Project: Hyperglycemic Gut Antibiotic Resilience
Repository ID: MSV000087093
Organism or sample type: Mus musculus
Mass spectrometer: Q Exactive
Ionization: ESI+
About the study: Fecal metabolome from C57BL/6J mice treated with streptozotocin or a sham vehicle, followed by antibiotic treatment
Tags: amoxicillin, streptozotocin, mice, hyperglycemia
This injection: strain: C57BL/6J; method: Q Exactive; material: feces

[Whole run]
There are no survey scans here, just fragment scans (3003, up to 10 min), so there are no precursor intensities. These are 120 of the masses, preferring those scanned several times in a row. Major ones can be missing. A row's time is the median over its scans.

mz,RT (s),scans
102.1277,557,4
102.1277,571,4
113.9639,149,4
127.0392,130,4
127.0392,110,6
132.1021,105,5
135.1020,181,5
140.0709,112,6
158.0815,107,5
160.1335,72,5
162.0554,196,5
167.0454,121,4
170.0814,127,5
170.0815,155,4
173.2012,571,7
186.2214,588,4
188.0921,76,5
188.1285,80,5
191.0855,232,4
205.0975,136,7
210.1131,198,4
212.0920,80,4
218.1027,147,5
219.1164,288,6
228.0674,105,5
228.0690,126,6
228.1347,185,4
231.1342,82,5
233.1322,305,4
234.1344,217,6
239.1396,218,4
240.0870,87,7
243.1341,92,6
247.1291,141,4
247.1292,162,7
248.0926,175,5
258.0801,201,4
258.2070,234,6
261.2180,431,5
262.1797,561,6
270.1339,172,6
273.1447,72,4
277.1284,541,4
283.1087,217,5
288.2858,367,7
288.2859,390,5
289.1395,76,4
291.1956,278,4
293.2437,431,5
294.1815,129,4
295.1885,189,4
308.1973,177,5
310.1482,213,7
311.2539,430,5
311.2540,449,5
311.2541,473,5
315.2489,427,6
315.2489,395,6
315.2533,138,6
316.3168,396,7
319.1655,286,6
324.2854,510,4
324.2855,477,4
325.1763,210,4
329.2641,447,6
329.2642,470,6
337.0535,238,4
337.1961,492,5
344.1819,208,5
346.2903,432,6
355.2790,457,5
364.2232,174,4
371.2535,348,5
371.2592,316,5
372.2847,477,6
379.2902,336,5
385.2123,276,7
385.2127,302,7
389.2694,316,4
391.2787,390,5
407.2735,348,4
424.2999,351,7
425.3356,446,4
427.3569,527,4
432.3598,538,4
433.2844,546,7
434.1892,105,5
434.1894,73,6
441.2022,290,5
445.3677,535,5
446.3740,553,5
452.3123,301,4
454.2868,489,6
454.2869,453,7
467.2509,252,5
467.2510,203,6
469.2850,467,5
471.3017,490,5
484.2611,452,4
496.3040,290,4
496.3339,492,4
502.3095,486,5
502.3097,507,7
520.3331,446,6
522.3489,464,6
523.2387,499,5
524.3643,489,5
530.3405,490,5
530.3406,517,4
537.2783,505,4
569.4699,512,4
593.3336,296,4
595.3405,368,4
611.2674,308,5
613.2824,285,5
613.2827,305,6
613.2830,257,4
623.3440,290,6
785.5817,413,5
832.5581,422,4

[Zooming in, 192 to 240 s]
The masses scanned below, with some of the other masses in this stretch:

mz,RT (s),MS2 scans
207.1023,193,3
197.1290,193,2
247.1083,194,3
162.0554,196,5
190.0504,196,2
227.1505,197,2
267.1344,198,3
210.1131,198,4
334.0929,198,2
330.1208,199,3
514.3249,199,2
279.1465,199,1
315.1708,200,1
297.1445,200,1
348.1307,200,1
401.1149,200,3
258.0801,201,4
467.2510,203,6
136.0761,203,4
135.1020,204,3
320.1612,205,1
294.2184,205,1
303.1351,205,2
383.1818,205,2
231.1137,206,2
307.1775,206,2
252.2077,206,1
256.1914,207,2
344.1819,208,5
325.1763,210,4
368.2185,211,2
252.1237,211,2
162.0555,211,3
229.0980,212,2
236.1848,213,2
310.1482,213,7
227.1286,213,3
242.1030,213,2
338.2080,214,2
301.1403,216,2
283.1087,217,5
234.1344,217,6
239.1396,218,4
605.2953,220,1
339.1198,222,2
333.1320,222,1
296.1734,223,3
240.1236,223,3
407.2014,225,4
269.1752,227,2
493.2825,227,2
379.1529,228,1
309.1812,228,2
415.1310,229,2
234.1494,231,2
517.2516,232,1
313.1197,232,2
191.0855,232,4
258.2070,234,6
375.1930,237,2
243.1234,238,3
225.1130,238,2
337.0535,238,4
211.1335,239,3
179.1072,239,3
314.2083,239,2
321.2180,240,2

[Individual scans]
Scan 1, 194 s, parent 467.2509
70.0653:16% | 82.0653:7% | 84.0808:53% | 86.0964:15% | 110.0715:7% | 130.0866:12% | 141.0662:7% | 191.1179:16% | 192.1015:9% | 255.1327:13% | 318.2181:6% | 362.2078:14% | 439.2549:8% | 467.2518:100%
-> Ion formula probably C22H35N4O7+. This scan alone may not settle the call. (p = 0.67).
Peak formulas, by exact mass:
  467.2518 = C22H35N4O7+ (precursor)
  439.2549 = C21H35N4O6+ loss of CO
  362.2078 = C19H28N3O4+
  318.2181 = C18H28N3O2+
  192.1015 = C11H14NO2+
  191.1179 = C11H15N2O+
  141.0662 = C6H9N2O2+
  130.0866 = C6H12NO2+
  110.0715 = C5H8N3+
  86.0964 = C5H12N+
  84.0808 = C5H10N+
  82.0653 = C5H8N+
  70.0653 = C4H8N+

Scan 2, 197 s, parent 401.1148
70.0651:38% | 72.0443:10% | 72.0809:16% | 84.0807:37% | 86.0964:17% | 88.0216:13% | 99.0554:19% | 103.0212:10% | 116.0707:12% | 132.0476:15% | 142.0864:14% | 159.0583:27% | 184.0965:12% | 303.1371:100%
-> Tentatively S-acetylphosphopantotheine, CC(=O)SCCNC(=O)CCNC(=O)C(O)C(C)(C)COP(=O)(O)O (C13H25N2O8PS, [M+H]+). (p = 0.57). Likely class: Carboxylic acids and derivatives.
Peak formulas, by exact mass:
  303.1371 = C13H23N2O4S+ loss of H3PO4
  184.0965 = C9H14NO3+
  159.0583 = C6H11N2OS+
  142.0864 = C7H12NO2+
  132.0476 = C5H10NOS+
  116.0707 = C5H10NO2+
  103.0212 = C4H7OS+
  99.0554 = C4H7N2O+
  88.0216 = C3H6NS+
  86.0964 = C5H12N+
  84.0807 = C5H10N+
  72.0809 = C4H10N+
  72.0443 = C3H6NO+
  70.0651 = C4H8N+
Structure candidates for C13H25N2O8PS [M+H]+, most likely first:
  S-acetylphosphopantotheine, CC(=O)SCCNC(=O)CCNC(=O)C(O)C(C)(C)COP(=O)(O)O (57%)
  none of these (43%)

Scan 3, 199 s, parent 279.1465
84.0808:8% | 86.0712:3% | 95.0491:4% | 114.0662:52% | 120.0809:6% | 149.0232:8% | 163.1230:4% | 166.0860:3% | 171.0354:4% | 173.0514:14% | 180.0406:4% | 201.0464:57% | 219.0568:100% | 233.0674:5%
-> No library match. No confident formula. Low-mass fragments fit 120.0809 C8H10N+, 114.0662 C4H8N3O+, 84.0808 C5H10N+.

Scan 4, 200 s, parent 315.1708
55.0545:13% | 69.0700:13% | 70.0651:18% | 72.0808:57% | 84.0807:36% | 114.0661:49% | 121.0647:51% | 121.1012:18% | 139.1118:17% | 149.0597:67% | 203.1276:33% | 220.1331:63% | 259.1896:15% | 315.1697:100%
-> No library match. Tentative formulas, best first: C18H23N2O3+ 0.52. If right, neutral C18H22N2O3, [M+H]+. If C18H23N2O3+: assigned product ions: 220.1331 C13H18NO2+, 149.0597 C9H9O2+, 139.1118 C9H15O+, 121.1012 C9H13+, 121.0647 C8H9O+, 84.0807 C5H10N+, 72.0808 C4H10N+, 70.0651 C4H8N+, 69.0700 C5H9+, 55.0545 C4H7+.

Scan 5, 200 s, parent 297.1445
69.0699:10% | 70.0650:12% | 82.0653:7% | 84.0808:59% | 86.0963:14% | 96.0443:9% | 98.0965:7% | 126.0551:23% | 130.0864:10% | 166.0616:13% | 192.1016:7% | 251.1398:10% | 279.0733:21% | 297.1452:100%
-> Likely formula C14H20N2O5 ([M+H]+, ion C14H21N2O5+). (p = 0.88). Likely class: Carboxylic acids and derivatives.
Peak formulas, by exact mass:
  297.1452 = C14H21N2O5+ (precursor)
  251.1398 = C13H19N2O3+ loss of CH2O2
  192.1016 = C11H14NO2+
  166.0616 = C9H10O3+•
  130.0864 = C6H12NO2+
  126.0551 = C6H8NO2+
  98.0965 = C6H12N+
  96.0443 = C5H6NO+
  86.0963 = C5H12N+
  84.0808 = C5H10N+
  82.0653 = C5H8N+
  70.0650 = C4H8N+
  69.0699 = C5H9+
Structure candidates for C14H20N2O5 [M+H]+, most likely first:
  CC(=O)NC(CCCCn1ccc(=O)c(O)c1C)C(=O)O (in silico) (10%)
  CC(=O)NC(CCCCn1cc(O)c(=O)cc1C)C(=O)O (in silico) (7%)
  none of these (83%)

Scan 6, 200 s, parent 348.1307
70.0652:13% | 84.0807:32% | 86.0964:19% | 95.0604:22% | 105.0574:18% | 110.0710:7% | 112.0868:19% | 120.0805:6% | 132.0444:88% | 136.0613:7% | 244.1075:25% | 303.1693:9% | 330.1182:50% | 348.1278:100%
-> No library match. Tentative formulas, best first: C15H18N5O5+ 0.75. If right, neutral C15H17N5O5, [M+H]+. If C15H18N5O5+: assigned ions: 330.1182 C15H16N5O4+, 244.1075 C13H14N3O2+, 132.0444 C8H6NO+, 120.0805 C8H10N+, 112.0868 C5H10N3+, 110.0710 C5H8N3+, 95.0604 C5H7N2+, 86.0964 C5H12N+, 84.0807 C5H10N+, 70.0652 C4H8N+.

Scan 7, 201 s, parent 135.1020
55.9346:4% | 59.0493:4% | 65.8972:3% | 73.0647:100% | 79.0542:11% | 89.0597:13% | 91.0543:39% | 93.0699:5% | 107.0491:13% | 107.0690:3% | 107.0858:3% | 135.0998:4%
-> Likely 2-(2-Ethoxyethoxy)ethanol, CCOCCOCCO (C6H14O3, [M+H]+). (p = 0.79). Likely class: Organooxygen compounds.
Peak formulas, by exact mass:
  89.0597 = C4H9O2+ loss of C2H6O
  73.0647 = C4H9O+ loss of C2H6O2
Structure candidates for C6H14O3 [M+H]+, most likely first:
  2-(2-Ethoxyethoxy)ethanol, CCOCCOCCO (79%)
  none of these (21%)

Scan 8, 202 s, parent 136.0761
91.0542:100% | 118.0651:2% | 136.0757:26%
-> Ion formula C8H10NO+; adduct and structure open. (p = 1.00). Likely class: Benzene and substituted derivatives.
Peak formulas, by exact mass:
  136.0757 = C8H10NO+ (precursor)
  91.0542 = C7H7+ loss of CH3NO

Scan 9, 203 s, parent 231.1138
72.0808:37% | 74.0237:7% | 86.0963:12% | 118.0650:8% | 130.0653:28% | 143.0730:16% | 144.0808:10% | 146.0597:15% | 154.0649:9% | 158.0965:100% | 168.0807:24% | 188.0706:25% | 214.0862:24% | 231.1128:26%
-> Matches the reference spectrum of Tetrahydroharman-3-carboxylic acid. Formula C13H14N2O2, ion [M+H]+, structure CC1NC(C(=O)O)Cc2c1[nH]c1ccccc21. A positional isomer or stereoisomer could give the same spectrum.
Peak formulas, by exact mass:
  231.1128 = C13H15N2O2+ (precursor)
  214.0862 = C13H12NO2+ loss of NH3
  188.0706 = C11H10NO2+ loss of C2H5N
  168.0807 = C12H10N+ loss of CH5NO2
  158.0965 = C11H12N+ loss of C2H3NO2
  154.0649 = C11H8N+ loss of C2H7NO2
  146.0597 = C9H8NO+ loss of C4H7NO
  144.0808 = C10H10N+ loss of C3H5NO2
  143.0730 = C10H9N+•
  130.0653 = C9H8N+ indolylmethyl (quinolinium)
  118.0650 = C8H8N+
  74.0237 = C2H4NO2+

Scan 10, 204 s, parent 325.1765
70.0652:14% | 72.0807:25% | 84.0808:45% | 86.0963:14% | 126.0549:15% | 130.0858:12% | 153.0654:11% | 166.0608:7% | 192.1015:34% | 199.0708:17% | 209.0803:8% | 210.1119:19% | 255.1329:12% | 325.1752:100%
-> Ion formula C16H25N2O5+; adduct and structure open. (p = 0.93).
Peak formulas, by exact mass:
  325.1752 = C16H25N2O5+ (precursor)
  255.1329 = C12H19N2O4+ loss of C4H6O
  210.1119 = C11H16NO3+
  209.0803 = C11H13O4+
  199.0708 = C8H11N2O4+
  192.1015 = C11H14NO2+
  153.0654 = C7H9N2O2+
  130.0858 = C6H12NO2+
  126.0549 = C6H8NO2+
  86.0963 = C5H12N+
  84.0808 = C5H10N+
  72.0807 = C4H10N+
  70.0652 = C4H8N+

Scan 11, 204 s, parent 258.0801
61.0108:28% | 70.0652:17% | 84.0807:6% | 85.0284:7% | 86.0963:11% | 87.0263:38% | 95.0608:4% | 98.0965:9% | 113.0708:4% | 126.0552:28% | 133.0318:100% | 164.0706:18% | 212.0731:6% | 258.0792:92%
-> Ion formula probably C11H16NO4S+. (p = 0.54).
Peak formulas, by exact mass:
  258.0792 = C11H16NO4S+ (precursor)
  212.0731 = C10H14NO2S+ loss of CH2O2
  164.0706 = C9H10NO2+ loss of C2H6O2S
  133.0318 = C5H9O2S+
  126.0552 = C6H8NO2+
  98.0965 = C6H12N+
  87.0263 = C4H7S+
  86.0963 = C5H12N+
  85.0284 = C4H5O2+
  84.0807 = C5H10N+
  70.0652 = C4H8N+
  61.0108 = C2H5S+
Structure candidates for C11H15NO4S [M+H]+, most likely first:
  CSCCC(C(=O)O)n1ccc(=O)c(O)c1C (35%)
  CSCCC(C(=O)O)n1c(C)cc(O)cc1=O (12%)
  none of these (53%)

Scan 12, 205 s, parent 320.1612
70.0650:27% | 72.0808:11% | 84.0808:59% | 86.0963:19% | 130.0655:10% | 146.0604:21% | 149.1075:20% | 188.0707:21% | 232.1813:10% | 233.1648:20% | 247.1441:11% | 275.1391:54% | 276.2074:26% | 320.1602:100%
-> Ion formula probably C16H22N3O4+. This ion alone may not settle the call. (p = 0.65).
Peak formulas, by exact mass:
  320.1602 = C16H22N3O4+ (precursor)
  275.1391 = C15H19N2O3+ loss of CH3NO
  247.1441 = C14H19N2O2+ loss of C2H3NO2
  233.1648 = C14H21N2O+ loss of C2HNO3
  232.1813 = C14H22N3+ loss of C2O4
  188.0707 = C11H10NO2+
  149.1075 = C9H13N2+
  146.0604 = C9H8NO+
  130.0655 = C9H8N+
  86.0963 = C5H12N+
  84.0808 = C5H10N+
  72.0808 = C4H10N+
  70.0650 = C4H8N+

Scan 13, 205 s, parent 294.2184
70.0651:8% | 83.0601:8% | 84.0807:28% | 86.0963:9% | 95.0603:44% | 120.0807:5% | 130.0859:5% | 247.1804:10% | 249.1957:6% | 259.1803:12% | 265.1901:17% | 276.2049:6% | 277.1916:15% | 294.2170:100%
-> Formula C16H27N3O2 ([M+H]+), rings plus double bonds: 5. No structure assigned.
Peak formulas, by exact mass:
  294.2170 = C16H28N3O2+ (precursor)
  277.1916 = C16H25N2O2+ loss of NH3
  265.1901 = C15H25N2O2+ loss of CH3N
  259.1803 = C16H23N2O+ loss of H2O + NH3
  249.1957 = C15H25N2O+ loss of CH3NO
  247.1804 = C15H23N2O+ loss of CH5NO
  130.0859 = C6H12NO2+
  120.0807 = C8H10N+
  95.0603 = C5H7N2+
  86.0963 = C5H12N+
  84.0807 = C5H10N+
  83.0601 = C4H7N2+
  70.0651 = C4H8N+

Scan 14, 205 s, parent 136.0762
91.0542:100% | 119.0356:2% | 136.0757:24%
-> Ion formula C8H10NO+; adduct and structure open. (p = 1.00).
Peak formulas, by exact mass:
  136.0757 = C8H10NO+ (precursor)
  91.0542 = C7H7+ loss of CH3NO

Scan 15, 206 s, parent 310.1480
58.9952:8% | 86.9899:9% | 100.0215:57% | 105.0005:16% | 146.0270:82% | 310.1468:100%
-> Formula only (level 4): C16H23NO3S, [M+H]+.
Peak formulas, by exact mass:
  310.1468 = C16H24NO3S+ (precursor)
  146.0270 = C5H8NO2S+
  105.0005 = C3H5O2S+
  100.0215 = C4H6NS+
  86.9899 = C3H3OS+
  58.9952 = C2H3S+

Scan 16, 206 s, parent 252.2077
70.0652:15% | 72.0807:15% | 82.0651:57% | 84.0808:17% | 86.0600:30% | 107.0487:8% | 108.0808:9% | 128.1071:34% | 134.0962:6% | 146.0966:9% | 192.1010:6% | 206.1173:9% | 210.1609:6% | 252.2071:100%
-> Ion formula C14H26N3O+; adduct and structure open. This ion alone may not settle the call. (p = 0.93).
Peak formulas, by exact mass:
  252.2071 = C14H26N3O+ (precursor)
  210.1609 = C11H20N3O+ loss of C3H6
  134.0962 = C9H12N+
  128.1071 = C7H14NO+
  108.0808 = C7H10N+
  107.0487 = C7H7O+
  86.0600 = C4H8NO+
  84.0808 = C5H10N+
  82.0651 = C5H8N+
  72.0807 = C4H10N+
  70.0652 = C4H8N+

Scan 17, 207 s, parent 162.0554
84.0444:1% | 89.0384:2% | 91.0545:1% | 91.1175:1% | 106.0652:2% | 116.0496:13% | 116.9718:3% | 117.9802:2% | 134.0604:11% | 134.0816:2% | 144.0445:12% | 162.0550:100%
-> Likely formula C9H7NO2 ([M+H]+, ion C9H8NO2+). (p = 0.96). Likely class: Quinolines and derivatives.
Peak formulas, by exact mass:
  162.0550 = C9H8NO2+ (precursor)
  144.0445 = C9H6NO+ loss of H2O
  134.0604 = C8H8NO+ loss of CO
  116.0496 = C8H6N+ loss of CH2O2
  106.0652 = C7H8N+ loss of C2O2
  91.0545 = C7H7+ loss of C2HNO2
  89.0384 = C7H5+ loss of C2H3NO2
Structure candidates for C9H7NO2 [M+H]+, most likely first:
  Quinoline-4,8-diol, Oc1ccnc2c(O)cccc12 (6%)
  quinoline-2,6-diol, Oc1ccc2nc(O)ccc2c1 (5%)
  1,5-isoquinolinediol, O=c1[nH]ccc2c(O)cccc12 (4%)
  4,6-Dihydroxyquinoline, O=c1cc[nH]c2ccc(O)cc12 (4%)
  none of these (81%)

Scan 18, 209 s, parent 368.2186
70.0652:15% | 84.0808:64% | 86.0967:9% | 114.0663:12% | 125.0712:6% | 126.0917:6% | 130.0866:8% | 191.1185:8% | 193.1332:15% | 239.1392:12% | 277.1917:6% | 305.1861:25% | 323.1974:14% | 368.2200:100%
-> Likely formula C18H29N3O5 ([M+H]+, ion C18H30N3O5+). (p = 0.79). Likely class: Carboxylic acids and derivatives.
Peak formulas, by exact mass:
  368.2200 = C18H30N3O5+ (precursor)
  323.1974 = C17H27N2O4+ loss of CH3NO
  305.1861 = C17H25N2O3+ loss of CH5NO2
  277.1917 = C16H25N2O2+ loss of C2H5NO3
  239.1392 = C12H19N2O3+
  193.1332 = C11H17N2O+
  191.1185 = C11H15N2O+
  130.0866 = C6H12NO2+
  126.0917 = C7H12NO+
  125.0712 = C6H9N2O+
  114.0663 = C4H8N3O+
  86.0967 = C5H12N+
  84.0808 = C5H10N+
  70.0652 = C4H8N+

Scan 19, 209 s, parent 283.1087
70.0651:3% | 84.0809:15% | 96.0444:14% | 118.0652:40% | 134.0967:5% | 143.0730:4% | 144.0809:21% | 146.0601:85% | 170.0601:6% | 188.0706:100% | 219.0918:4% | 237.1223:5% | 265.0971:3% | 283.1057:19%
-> Ion formula C16H15N2O3+; adduct and structure open. (p = 0.94).
Peak formulas, by exact mass:
  283.1057 = C16H15N2O3+ (precursor)
  219.0918 = C15H11N2+ loss of CH2O2 + H2O
  188.0706 = C11H10NO2+ loss of C5H5NO
  170.0601 = C11H8NO+
  146.0601 = C9H8NO+
  144.0809 = C10H10N+
  118.0652 = C8H8N+
  96.0444 = C5H6NO+

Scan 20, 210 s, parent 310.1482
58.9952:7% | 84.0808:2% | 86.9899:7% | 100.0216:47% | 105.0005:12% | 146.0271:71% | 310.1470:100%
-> Level 4: C16H23NO3S | [M+H]+.
Peak formulas, by exact mass:
  310.1470 = C16H24NO3S+ (precursor)
  146.0271 = C5H8NO2S+
  105.0005 = C3H5O2S+
  100.0216 = C4H6NS+
  86.9899 = C3H3OS+
  58.9952 = C2H3S+

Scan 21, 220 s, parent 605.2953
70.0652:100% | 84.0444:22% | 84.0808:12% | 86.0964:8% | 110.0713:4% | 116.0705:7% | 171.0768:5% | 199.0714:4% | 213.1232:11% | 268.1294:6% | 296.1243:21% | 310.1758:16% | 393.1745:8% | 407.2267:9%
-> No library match. No confident formula. Low-mass fragments fit 171.0768 C7H11N2O3+, 116.0705 C5H10NO2+, 86.0964 C5H12N+, 84.0808 C5H10N+, 84.0444 C4H6NO+, 70.0652 C4H8N+.

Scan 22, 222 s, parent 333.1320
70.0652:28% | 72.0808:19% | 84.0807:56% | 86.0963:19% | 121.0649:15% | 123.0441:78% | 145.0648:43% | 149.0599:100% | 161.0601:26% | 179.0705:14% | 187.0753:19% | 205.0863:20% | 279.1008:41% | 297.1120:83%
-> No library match. No confident formula. Losses from the precursor: 3 H2O to 279.1008. Low-mass fragments fit 123.0441 C7H7O2+, 121.0649 C8H9O+, 86.0963 C5H12N+, 84.0807 C5H10N+, 72.0808 C4H10N+, 70.0652 C4H8N+.

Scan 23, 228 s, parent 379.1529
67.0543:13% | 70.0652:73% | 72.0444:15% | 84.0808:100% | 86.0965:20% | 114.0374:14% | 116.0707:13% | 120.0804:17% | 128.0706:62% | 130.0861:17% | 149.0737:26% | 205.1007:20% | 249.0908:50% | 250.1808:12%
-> Ion formula probably C15H27N2O7S+. (p = 0.53).
Peak formulas, by exact mass:
  249.0908 = C9H17N2O4S+
  205.1007 = C8H17N2O2S+
  149.0737 = C5H13N2OS+
  130.0861 = C6H12NO2+
  128.0706 = C6H10NO2+
  120.0804 = C8H10N+
  116.0707 = C5H10NO2+
  114.0374 = C5H8NS+
  86.0965 = C5H12N+
  84.0808 = C5H10N+
  72.0444 = C3H6NO+
  70.0652 = C4H8N+
  67.0543 = C5H7+

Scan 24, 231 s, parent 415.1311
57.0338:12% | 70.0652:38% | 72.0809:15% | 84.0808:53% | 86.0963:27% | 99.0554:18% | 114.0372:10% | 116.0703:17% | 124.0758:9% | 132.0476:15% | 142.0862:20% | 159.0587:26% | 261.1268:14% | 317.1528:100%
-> Likely CCC(=O)SCCNC(=O)CCNC(=O)C(O)C(C)(C)COP(=O)(O)O (C14H27N2O8PS, [M+H]+). (p = 0.75).
Peak formulas, by exact mass:
  317.1528 = C14H25N2O4S+ loss of H3PO4
  261.1268 = C11H21N2O3S+
  159.0587 = C6H11N2OS+
  142.0862 = C7H12NO2+
  132.0476 = C5H10NOS+
  124.0758 = C7H10NO+
  116.0703 = C5H10NO2+
  114.0372 = C5H8NS+
  99.0554 = C4H7N2O+
  86.0963 = C5H12N+
  84.0808 = C5H10N+
  72.0809 = C4H10N+
  70.0652 = C4H8N+
  57.0338 = C3H5O+
Structure candidates for C14H27N2O8PS [M+H]+, most likely first:
  CCC(=O)SCCNC(=O)CCNC(=O)C(O)C(C)(C)COP(=O)(O)O (75%)
  none of these (25%)

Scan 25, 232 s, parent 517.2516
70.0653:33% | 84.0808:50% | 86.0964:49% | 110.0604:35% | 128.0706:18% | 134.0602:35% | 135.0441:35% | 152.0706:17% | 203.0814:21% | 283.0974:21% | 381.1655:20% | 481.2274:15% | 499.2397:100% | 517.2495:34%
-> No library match. Tentative formulas, best first: C22H37N4O10+ 0.49. Losses from the precursor: H2O to 499.2397. Low-mass fragments fit 152.0706 C8H10NO2+, 128.0706 C6H10NO2+, 110.0604 C6H8NO+, 86.0964 C5H12N+, 84.0808 C5H10N+, 70.0653 C4H8N+.

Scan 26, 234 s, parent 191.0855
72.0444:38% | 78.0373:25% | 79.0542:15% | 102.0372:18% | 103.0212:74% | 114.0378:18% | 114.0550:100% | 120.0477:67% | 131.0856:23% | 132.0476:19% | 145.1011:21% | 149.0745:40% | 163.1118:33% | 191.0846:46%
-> Ion formula probably C7H15N2O2S+. (p = 0.58).
Peak formulas, by exact mass:
  191.0846 = C7H15N2O2S+ (precursor)
  149.0745 = C5H13N2OS+ loss of C2H2O
  132.0476 = C5H10NOS+ loss of C2H5NO
  120.0477 = C4H10NOS+ loss of C3H5NO
  114.0550 = C5H8NO2+ loss of C2H7NS
  114.0378 = C5H8NS+ loss of C2H7NO2
  103.0212 = C4H7OS+ loss of C3H8N2O
  102.0372 = C4H8NS+ loss of C3H7NO2
  79.0542 = C6H7+
  78.0373 = C2H8NS+
  72.0444 = C3H6NO+
Structure candidates for C7H14N2O2S [M+H]+, most likely first:
  S-[2-(3-aminopropanoylamino)ethyl] ethanethioate, CC(=O)SCCNC(=O)CCN (10%)
  CC(=O)NCCC(=O)SCCN (in silico) (4%)
  none of these (86%)

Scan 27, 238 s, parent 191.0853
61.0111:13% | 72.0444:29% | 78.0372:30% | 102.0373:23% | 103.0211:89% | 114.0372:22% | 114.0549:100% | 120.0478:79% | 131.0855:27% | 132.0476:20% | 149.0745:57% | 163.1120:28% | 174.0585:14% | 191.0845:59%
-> Ion formula probably C7H15N2O2S+. (p = 0.58).
Peak formulas, by exact mass:
  191.0845 = C7H15N2O2S+ (precursor)
  174.0585 = C7H12NO2S+ loss of NH3
  149.0745 = C5H13N2OS+ loss of C2H2O
  132.0476 = C5H10NOS+ loss of C2H5NO
  120.0478 = C4H10NOS+ loss of C3H5NO
  114.0549 = C5H8NO2+ loss of C2H7NS
  114.0372 = C5H8NS+ loss of C2H7NO2
  103.0211 = C4H7OS+ loss of C3H8N2O
  102.0373 = C4H8NS+ loss of C3H7NO2
  78.0372 = C2H8NS+
  72.0444 = C3H6NO+
  61.0111 = C2H5S+
Structure candidates for C7H14N2O2S [M+H]+, most likely first:
  S-[2-(3-aminopropanoylamino)ethyl] ethanethioate, CC(=O)SCCNC(=O)CCN (10%)
  CC(=O)NCCC(=O)SCCN (in silico) (4%)
  none of these (86%)

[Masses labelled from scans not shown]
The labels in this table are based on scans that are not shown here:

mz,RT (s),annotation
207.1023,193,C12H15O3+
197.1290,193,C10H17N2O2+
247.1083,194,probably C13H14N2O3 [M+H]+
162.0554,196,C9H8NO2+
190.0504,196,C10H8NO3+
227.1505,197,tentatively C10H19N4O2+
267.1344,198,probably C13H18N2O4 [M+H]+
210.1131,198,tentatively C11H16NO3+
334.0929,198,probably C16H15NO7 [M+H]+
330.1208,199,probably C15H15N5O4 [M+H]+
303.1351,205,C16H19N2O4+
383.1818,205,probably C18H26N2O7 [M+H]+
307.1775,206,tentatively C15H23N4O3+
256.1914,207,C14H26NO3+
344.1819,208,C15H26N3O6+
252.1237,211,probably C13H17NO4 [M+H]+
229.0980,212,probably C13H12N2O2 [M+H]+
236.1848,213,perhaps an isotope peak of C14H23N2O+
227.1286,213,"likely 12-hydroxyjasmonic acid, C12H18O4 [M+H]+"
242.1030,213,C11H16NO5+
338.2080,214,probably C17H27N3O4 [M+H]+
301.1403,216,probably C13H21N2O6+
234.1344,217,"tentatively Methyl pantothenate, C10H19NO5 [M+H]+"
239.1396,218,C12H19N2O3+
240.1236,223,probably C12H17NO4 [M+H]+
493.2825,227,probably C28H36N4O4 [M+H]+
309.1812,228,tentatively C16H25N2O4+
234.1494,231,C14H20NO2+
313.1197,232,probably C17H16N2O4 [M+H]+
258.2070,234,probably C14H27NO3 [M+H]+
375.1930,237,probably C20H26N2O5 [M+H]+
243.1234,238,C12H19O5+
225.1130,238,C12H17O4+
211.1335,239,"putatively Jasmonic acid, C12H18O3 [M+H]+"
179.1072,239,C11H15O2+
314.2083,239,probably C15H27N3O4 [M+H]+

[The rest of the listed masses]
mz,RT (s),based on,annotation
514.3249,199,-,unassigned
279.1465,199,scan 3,unassigned
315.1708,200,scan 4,unassigned
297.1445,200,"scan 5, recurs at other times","probably C14H20N2O5 [M+H]+ (perhaps background, or a peak's tail)"
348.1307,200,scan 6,unassigned
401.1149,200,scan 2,"tentatively S-acetylphosphopantotheine, C13H25N2O8PS [M+H]+"
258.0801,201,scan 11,tentatively C11H16NO4S+
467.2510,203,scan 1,tentatively C22H35N4O7+
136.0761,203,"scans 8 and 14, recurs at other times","C8H10NO+ (perhaps background, or a peak's tail)"
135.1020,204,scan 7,"likely 2-(2-Ethoxyethoxy)ethanol, C6H14O3 [M+H]+, usually a lab contaminant"
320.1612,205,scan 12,tentatively C16H22N3O4+
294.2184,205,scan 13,probably C16H27N3O2 [M+H]+
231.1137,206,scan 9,"putatively Tetrahydroharman-3-carboxylic acid, C13H14N2O2 [M+H]+"
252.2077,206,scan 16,probably C14H26N3O+
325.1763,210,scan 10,C16H25N2O5+
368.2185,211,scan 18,probably C18H29N3O5 [M+H]+
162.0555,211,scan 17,probably C9H7NO2 [M+H]+
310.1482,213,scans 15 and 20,probably C16H23NO3S [M+H]+
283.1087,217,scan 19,C16H15N2O3+
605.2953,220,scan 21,unassigned
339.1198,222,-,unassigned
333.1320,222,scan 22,unassigned
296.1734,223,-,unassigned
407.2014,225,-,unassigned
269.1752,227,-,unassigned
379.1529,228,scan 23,tentatively C15H27N2O7S+
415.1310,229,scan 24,"likely CCC(=O)SCCNC(=O)CCNC(=O)C(O)C(C)(C)COP(=O)(O)O, C14H27N2O8PS [M+H]+"
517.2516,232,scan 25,unassigned
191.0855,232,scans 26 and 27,tentatively C7H15N2O2S+
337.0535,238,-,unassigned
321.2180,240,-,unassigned